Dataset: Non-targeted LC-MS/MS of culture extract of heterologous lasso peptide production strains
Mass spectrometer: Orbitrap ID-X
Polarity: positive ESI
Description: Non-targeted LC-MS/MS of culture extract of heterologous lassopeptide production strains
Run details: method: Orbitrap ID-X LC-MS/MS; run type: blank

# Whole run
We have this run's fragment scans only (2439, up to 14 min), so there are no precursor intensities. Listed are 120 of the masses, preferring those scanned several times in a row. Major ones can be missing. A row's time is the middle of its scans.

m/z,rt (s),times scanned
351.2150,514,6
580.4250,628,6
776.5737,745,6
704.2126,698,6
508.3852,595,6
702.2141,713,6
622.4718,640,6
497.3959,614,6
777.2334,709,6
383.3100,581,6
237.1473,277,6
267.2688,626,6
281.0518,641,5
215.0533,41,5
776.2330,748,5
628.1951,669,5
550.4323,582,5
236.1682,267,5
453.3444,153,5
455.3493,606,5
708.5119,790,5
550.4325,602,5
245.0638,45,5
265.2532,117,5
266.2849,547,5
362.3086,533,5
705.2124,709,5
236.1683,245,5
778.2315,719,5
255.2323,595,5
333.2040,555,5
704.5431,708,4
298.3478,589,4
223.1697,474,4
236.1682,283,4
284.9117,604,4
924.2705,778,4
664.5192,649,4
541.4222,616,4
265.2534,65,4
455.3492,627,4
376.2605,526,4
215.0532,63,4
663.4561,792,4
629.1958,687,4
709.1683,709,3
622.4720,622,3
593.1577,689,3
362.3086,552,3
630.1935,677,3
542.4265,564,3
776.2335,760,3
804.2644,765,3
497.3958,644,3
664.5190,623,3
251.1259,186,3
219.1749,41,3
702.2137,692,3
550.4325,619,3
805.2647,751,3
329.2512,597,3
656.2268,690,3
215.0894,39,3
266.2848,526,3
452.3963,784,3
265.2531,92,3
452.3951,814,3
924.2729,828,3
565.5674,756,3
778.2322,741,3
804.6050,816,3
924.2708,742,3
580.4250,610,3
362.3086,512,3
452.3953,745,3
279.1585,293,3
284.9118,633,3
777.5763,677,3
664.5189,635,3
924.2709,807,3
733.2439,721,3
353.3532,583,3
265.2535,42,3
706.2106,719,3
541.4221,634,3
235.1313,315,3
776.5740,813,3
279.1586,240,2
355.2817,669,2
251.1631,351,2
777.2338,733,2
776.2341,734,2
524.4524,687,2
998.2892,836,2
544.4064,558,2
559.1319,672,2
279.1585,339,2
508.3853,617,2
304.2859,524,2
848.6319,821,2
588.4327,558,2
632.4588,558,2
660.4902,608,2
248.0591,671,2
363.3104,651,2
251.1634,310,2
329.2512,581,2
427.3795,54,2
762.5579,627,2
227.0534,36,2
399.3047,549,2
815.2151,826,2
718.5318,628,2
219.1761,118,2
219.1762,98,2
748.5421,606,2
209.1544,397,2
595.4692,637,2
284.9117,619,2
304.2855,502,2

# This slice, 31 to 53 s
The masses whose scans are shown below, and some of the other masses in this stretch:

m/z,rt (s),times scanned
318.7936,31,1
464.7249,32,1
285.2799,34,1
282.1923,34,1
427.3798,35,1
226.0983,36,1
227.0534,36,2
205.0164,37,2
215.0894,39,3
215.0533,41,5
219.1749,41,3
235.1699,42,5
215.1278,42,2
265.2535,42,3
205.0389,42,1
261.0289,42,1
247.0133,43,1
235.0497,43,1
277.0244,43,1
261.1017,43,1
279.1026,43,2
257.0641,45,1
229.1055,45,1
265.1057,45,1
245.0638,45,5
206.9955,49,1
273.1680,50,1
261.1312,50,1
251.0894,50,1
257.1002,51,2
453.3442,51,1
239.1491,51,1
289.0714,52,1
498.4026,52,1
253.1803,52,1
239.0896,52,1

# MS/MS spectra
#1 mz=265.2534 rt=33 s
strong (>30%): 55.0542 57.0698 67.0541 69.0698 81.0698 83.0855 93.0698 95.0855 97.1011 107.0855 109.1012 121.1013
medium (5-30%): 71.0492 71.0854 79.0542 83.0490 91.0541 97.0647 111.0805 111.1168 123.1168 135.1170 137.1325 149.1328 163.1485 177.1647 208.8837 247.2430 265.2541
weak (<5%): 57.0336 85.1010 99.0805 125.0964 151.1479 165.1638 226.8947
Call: [M+H-H2O]+ of FA 18:1, C18H34O2; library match, given at the level the spectrum supports.
Assigned peaks: 55.0542 C4H7+; 57.0336 C3H5O+; 57.0698 C4H9+; 67.0541 C5H7+; 69.0698 C5H9+; 71.0492 C4H7O+; 71.0854 C5H11+; 79.0542 C6H7+; 81.0698 C6H9+; 83.0490 C5H7O+; 83.0855 C6H11+; 85.1010 C6H13+; 91.0541 C7H7+; 93.0698 C7H9+; 95.0855 C7H11+; 97.0647 C6H9O+; 97.1011 C7H13+; 99.0805 C6H11O+; 107.0855 C8H11+; 109.1012 C8H13+; 111.0805 C7H11O+; 111.1168 C8H15+; 121.1013 C9H13+; 123.1168 C9H15+; 125.0964 C8H13O+; 135.1170 C10H15+; 137.1325 C10H17+; 149.1328 C11H17+; 151.1479 C11H19+; 163.1485 C12H19+; 165.1638 C12H21+; 177.1647 C13H21+; 247.2430 C18H31+; 265.2541 C18H33O+ (precursor)

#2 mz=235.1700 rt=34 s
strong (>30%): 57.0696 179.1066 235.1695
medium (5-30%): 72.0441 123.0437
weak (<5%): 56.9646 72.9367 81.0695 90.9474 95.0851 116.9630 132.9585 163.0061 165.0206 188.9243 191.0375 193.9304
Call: Likely 3,5-Ditert-butyl-4-hydroxybenzaldehyde, CC(C)(C)c1cc(C=O)cc(C(C)(C)C)c1O (C15H22O2, [M+H]+). This scan alone may not settle the call. Confidence 0.77.
Assigned peaks: 57.0696 C4H9+ (*C(C)(C)C); 123.0437 C7H7O2+; 179.1066 C11H15O2+ (*c1cc(C=O)cc(C(C)(C)C)c1O); 235.1695 C15H23O2+ (precursor)
Possible structures for C15H22O2 [M+H]+ (probability): 0.77 3,5-Ditert-butyl-4-hydroxybenzaldehyde, CC(C)(C)c1cc(C=O)cc(C(C)(C)C)c1O; 0.05 3,5-Di-tert-butylsalicylaldehyde, CC(C)(C)c1cc(C=O)c(O)c(C(C)(C)C)c1; 0.18 not listed

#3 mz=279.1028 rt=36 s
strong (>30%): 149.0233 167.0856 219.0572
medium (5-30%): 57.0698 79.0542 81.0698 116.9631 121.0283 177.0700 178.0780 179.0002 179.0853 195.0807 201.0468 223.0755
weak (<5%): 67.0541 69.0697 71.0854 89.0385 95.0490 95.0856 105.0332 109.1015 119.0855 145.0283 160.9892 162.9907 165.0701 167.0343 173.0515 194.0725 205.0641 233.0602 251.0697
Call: Low-mass fragments fit 81.0698 C6H9+, 79.0542 C6H7+, 57.0698 C4H9+.

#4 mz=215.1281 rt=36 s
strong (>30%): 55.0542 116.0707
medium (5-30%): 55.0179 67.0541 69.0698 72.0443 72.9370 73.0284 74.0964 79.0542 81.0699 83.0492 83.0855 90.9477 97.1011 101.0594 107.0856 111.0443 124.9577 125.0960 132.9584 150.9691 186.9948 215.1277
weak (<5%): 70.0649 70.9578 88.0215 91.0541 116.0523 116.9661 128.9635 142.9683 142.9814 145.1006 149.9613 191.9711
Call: The ion is C11H19O4+. Confidence 0.98.
Assigned peaks: 55.0179 C3H3O+; 55.0542 C4H7+; 67.0541 C5H7+; 69.0698 C5H9+; 73.0284 C3H5O2+; 79.0542 C6H7+; 81.0699 C6H9+; 83.0492 C5H7O+; 83.0855 C6H11+; 97.1011 C7H13+; 101.0594 C5H9O2+; 107.0856 C8H11+; 111.0443 C6H7O2+; 125.0960 C8H13O+; 215.1277 C11H19O4+ (precursor)

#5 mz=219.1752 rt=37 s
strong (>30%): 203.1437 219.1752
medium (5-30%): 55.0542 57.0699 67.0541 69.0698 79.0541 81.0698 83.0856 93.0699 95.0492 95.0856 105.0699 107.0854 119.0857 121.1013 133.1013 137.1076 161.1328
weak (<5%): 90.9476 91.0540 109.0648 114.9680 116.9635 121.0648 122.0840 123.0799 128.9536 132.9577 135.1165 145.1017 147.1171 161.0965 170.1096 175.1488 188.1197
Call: The ion is C15H23O+. Confidence 1.00.
Assigned peaks: 55.0542 C4H7+; 57.0699 C4H9+; 67.0541 C5H7+; 69.0698 C5H9+; 79.0541 C6H7+; 81.0698 C6H9+; 83.0856 C6H11+; 91.0540 C7H7+; 93.0699 C7H9+; 95.0492 C6H7O+; 95.0856 C7H11+; 105.0699 C8H9+; 107.0854 C8H11+; 109.0648 C7H9O+; 119.0857 C9H11+; 121.0648 C8H9O+; 121.1013 C9H13+; 123.0799 C8H11O+; 135.1165 C10H15+; 145.1017 C11H13+; 147.1171 C11H15+; 161.0965 C11H13O+; 161.1328 C12H17+; 175.1488 C13H19+; 203.1437 C14H19O+; 219.1752 C15H23O+ (precursor)

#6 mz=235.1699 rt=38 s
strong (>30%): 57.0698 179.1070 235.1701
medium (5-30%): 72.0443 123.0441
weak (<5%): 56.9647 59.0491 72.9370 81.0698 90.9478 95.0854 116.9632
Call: [M+H]+ of C15H22O2; a weak lead is 3,5-Ditert-butyl-4-hydroxybenzaldehyde, CC(C)(C)c1cc(C=O)cc(C(C)(C)C)c1O or something close to it. Confidence 0.65.
Assigned peaks: 57.0698 C4H9+; 123.0441 C7H7O2+; 179.1070 C11H15O2+; 235.1701 C15H23O2+ (precursor)
Possible structures for C15H22O2 [M+H]+ (probability): 0.39 3,5-Ditert-butyl-4-hydroxybenzaldehyde, CC(C)(C)c1cc(C=O)cc(C(C)(C)C)c1O; 0.06 3,5-Di-tert-butylsalicylaldehyde, CC(C)(C)c1cc(C=O)c(O)c(C(C)(C)C)c1; 0.55 not listed

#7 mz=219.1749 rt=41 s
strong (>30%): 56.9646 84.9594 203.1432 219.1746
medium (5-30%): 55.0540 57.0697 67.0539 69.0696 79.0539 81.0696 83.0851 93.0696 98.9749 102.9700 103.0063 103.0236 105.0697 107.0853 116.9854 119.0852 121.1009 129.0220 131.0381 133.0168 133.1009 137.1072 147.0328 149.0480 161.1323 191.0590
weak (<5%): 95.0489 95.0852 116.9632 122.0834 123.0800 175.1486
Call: The ion is C15H23O+.

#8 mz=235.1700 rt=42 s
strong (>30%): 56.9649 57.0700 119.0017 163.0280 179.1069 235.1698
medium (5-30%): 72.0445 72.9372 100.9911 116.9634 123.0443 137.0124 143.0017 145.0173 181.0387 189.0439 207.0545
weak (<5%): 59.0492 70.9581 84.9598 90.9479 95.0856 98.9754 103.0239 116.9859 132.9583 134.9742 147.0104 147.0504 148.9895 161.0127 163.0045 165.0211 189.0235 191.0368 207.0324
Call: The ion is C15H23O2+. This scan alone may not settle the call. Much of the strong signal is not assigned to this ion.

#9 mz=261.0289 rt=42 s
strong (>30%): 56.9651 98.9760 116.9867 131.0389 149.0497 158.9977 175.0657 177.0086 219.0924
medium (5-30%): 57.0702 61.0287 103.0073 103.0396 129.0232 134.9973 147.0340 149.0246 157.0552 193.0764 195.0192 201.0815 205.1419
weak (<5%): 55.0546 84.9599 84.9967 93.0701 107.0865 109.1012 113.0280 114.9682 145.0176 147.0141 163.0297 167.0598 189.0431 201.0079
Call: Tentative formulas, best first: C6H15O7P2+ 0.21. Precursor loses C6H10O5 to 98.9760. Low-mass fragments fit 103.0396 C4H7O3+, 61.0287 C2H5O2+, 57.0702 C4H9+.

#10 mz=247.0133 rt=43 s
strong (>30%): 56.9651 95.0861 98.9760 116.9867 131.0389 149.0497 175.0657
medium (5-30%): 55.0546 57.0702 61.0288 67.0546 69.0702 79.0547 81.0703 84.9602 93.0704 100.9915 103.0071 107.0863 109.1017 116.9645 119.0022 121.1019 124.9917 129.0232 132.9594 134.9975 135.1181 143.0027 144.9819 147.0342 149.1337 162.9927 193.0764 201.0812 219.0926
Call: Tentative formulas, best first: C5H13O7P2+ 0.24. Precursor loses C6H10O5 to 84.9602. Low-mass fragments fit 67.0546 C5H7+, 61.0288 C2H5O2+, 55.0546 C4H7+.

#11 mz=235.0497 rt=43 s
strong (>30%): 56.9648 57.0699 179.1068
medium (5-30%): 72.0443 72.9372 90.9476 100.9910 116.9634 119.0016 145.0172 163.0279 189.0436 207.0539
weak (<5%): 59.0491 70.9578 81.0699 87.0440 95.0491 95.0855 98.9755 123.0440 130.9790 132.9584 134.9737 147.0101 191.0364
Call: Probably not a sample metabolite as such: calcium adduct ion, CaC7H15O6+. Confidence 0.70.

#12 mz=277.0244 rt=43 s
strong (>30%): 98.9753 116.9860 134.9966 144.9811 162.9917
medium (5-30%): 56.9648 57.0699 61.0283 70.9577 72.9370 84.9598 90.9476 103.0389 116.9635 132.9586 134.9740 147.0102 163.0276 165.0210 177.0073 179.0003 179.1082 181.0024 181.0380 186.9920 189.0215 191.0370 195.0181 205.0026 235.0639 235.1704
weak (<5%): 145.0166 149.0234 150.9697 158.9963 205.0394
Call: Tentative formulas, best first: C7H9N4O6S+ 0.23. Precursor loses C5H8O4 to 144.9811. Low-mass fragments fit 61.0283 C2H5O2+, 57.0699 C4H9+.

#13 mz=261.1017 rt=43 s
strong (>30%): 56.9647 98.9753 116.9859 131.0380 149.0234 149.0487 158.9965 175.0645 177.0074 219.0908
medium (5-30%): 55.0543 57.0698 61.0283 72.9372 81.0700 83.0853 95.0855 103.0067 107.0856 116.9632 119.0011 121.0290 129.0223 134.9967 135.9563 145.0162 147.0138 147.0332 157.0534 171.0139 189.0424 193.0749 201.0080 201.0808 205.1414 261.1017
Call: Precursor loses C2H2O to 219.0908, C2H4O2 to 201.0808. Low-mass fragments fit 107.0856 C8H11+, 95.0855 C7H11+, 83.0853 C6H11+, 81.0700 C6H9+, 61.0283 C2H5O2+, 57.0698 C4H9+, 55.0543 C4H7+.

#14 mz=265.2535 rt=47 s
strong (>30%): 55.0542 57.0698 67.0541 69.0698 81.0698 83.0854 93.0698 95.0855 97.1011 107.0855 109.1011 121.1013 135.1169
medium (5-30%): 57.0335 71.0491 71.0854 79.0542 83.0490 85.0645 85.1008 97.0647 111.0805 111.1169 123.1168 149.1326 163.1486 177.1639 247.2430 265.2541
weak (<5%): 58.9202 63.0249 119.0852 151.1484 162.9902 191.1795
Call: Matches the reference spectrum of FA 18:1: C18H34O2, ion [M+H-H2O]+. The chain is known only by its carbons and double bonds.
Assigned peaks: 55.0542 C4H7+; 57.0335 C3H5O+; 57.0698 C4H9+; 67.0541 C5H7+; 69.0698 C5H9+; 71.0491 C4H7O+; 71.0854 C5H11+; 79.0542 C6H7+; 81.0698 C6H9+; 83.0490 C5H7O+; 83.0854 C6H11+; 85.0645 C5H9O+; 85.1008 C6H13+; 93.0698 C7H9+; 95.0855 C7H11+; 97.0647 C6H9O+; 97.1011 C7H13+; 107.0855 C8H11+; 109.1011 C8H13+; 111.0805 C7H11O+; 111.1169 C8H15+; 121.1013 C9H13+; 123.1168 C9H15+; 135.1169 C10H15+; 149.1326 C11H17+; 151.1484 C11H19+; 163.1486 C12H19+; 177.1639 C13H21+; 191.1795 C14H23+; 247.2430 C18H31+; 265.2541 C18H33O+ (precursor)

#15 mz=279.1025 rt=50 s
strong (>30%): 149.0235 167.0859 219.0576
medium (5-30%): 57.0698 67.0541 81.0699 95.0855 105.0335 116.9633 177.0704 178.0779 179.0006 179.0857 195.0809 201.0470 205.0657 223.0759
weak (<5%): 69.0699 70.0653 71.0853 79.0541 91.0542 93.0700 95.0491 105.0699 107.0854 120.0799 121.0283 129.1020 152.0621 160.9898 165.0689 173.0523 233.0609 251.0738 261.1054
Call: Tentative composition C18H15O3+. Confidence 0.73.
Assigned peaks: 67.0541 C5H7+; 81.0699 C6H9+; 91.0542 C7H7+; 105.0335 C7H5O+; 149.0235 C8H5O3+; 167.0859 C13H11+; 177.0704 C14H9+; 179.0857 C14H11+; 195.0809 C14H11O+; 205.0657 C15H9O+; 223.0759 C15H11O2+
Possible structures for C18H14O3 [M+H]+ (probability): 0.11 2-ethoxy-3-phenylnaphthalene-1,4-dione, CCOC1=C(c2ccccc2)C(=O)c2ccccc2C1=O; 0.89 not listed

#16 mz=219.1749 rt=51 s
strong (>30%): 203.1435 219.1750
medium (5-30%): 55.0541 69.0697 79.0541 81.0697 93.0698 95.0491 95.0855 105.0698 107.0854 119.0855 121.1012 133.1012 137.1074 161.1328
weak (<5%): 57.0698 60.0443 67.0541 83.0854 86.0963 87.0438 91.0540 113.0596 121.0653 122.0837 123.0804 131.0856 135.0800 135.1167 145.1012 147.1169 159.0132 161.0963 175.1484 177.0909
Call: The ion is C15H23O+. Confidence 1.00.
Assigned peaks: 55.0541 C4H7+; 57.0698 C4H9+; 67.0541 C5H7+; 69.0697 C5H9+; 79.0541 C6H7+; 81.0697 C6H9+; 83.0854 C6H11+; 91.0540 C7H7+; 93.0698 C7H9+; 95.0491 C6H7O+; 95.0855 C7H11+; 105.0698 C8H9+; 107.0854 C8H11+; 119.0855 C9H11+; 121.0653 C8H9O+; 121.1012 C9H13+; 123.0804 C8H11O+; 131.0856 C10H11+; 135.0800 C9H11O+; 135.1167 C10H15+; 145.1012 C11H13+; 147.1169 C11H15+; 161.0963 C11H13O+; 161.1328 C12H17+; 175.1484 C13H19+; 203.1435 C14H19O+; 219.1750 C15H23O+ (precursor)

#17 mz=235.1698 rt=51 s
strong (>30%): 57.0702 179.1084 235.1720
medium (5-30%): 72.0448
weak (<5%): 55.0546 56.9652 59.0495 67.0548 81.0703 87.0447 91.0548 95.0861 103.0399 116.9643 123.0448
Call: Tentatively 3,5-Ditert-butyl-4-hydroxybenzaldehyde, CC(C)(C)c1cc(C=O)cc(C(C)(C)C)c1O (C15H22O2, [M+H]+). Confidence 0.51.
Assigned peaks: 57.0702 C4H9+; 123.0448 C7H7O2+; 235.1720 C15H23O2+ (precursor)
Possible structures for C15H22O2 [M+H]+ (probability): 0.51 3,5-Ditert-butyl-4-hydroxybenzaldehyde, CC(C)(C)c1cc(C=O)cc(C(C)(C)C)c1O; 0.12 3,5-Di-tert-butylsalicylaldehyde, CC(C)(C)c1cc(C=O)c(O)c(C(C)(C)C)c1; 0.37 not listed

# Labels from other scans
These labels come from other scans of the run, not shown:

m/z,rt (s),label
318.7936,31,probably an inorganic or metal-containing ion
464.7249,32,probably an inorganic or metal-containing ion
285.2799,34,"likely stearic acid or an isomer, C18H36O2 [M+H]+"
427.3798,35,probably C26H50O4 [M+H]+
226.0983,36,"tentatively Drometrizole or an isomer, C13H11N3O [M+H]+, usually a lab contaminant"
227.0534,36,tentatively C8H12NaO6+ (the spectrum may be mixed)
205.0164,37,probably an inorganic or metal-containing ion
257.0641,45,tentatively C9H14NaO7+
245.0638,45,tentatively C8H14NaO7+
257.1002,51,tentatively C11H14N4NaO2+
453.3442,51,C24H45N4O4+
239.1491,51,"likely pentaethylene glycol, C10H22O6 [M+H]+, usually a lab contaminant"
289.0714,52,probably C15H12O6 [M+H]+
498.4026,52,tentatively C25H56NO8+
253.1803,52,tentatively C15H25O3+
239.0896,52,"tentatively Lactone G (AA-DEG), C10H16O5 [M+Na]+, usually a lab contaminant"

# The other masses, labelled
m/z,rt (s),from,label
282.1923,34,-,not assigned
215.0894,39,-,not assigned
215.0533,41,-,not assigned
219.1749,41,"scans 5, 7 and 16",C15H23O+
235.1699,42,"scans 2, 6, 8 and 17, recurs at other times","likely 3,5-Ditert-butyl-4-hydroxybenzaldehyde, C15H22O2 [M+H]+, usually a lab contaminant (perhaps background, or a peak's tail)"
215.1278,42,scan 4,C11H19O4+
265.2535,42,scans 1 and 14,"putatively FA 18:1, C18H34O2 [M+H-H2O]+"
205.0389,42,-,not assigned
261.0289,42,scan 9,not assigned
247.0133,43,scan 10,not assigned
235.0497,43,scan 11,probably a calcium adduct ion
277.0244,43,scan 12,not assigned
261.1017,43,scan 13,not assigned
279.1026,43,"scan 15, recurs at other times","tentatively C18H15O3+ (perhaps background, or a peak's tail)"
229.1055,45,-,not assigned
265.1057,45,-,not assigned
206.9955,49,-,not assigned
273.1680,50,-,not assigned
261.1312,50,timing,"probably [M+Na]+ of the molecule that gives 239.1491 (likely pentaethylene glycol), usually a lab contaminant"
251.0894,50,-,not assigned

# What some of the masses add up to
- At 51 s, 2 masses probably come from one molecule, likely pentaethylene glycol (C10H22O6), usually a lab contaminant: 239.1491 [M+H]+ and 261.1312 [M+Na]+.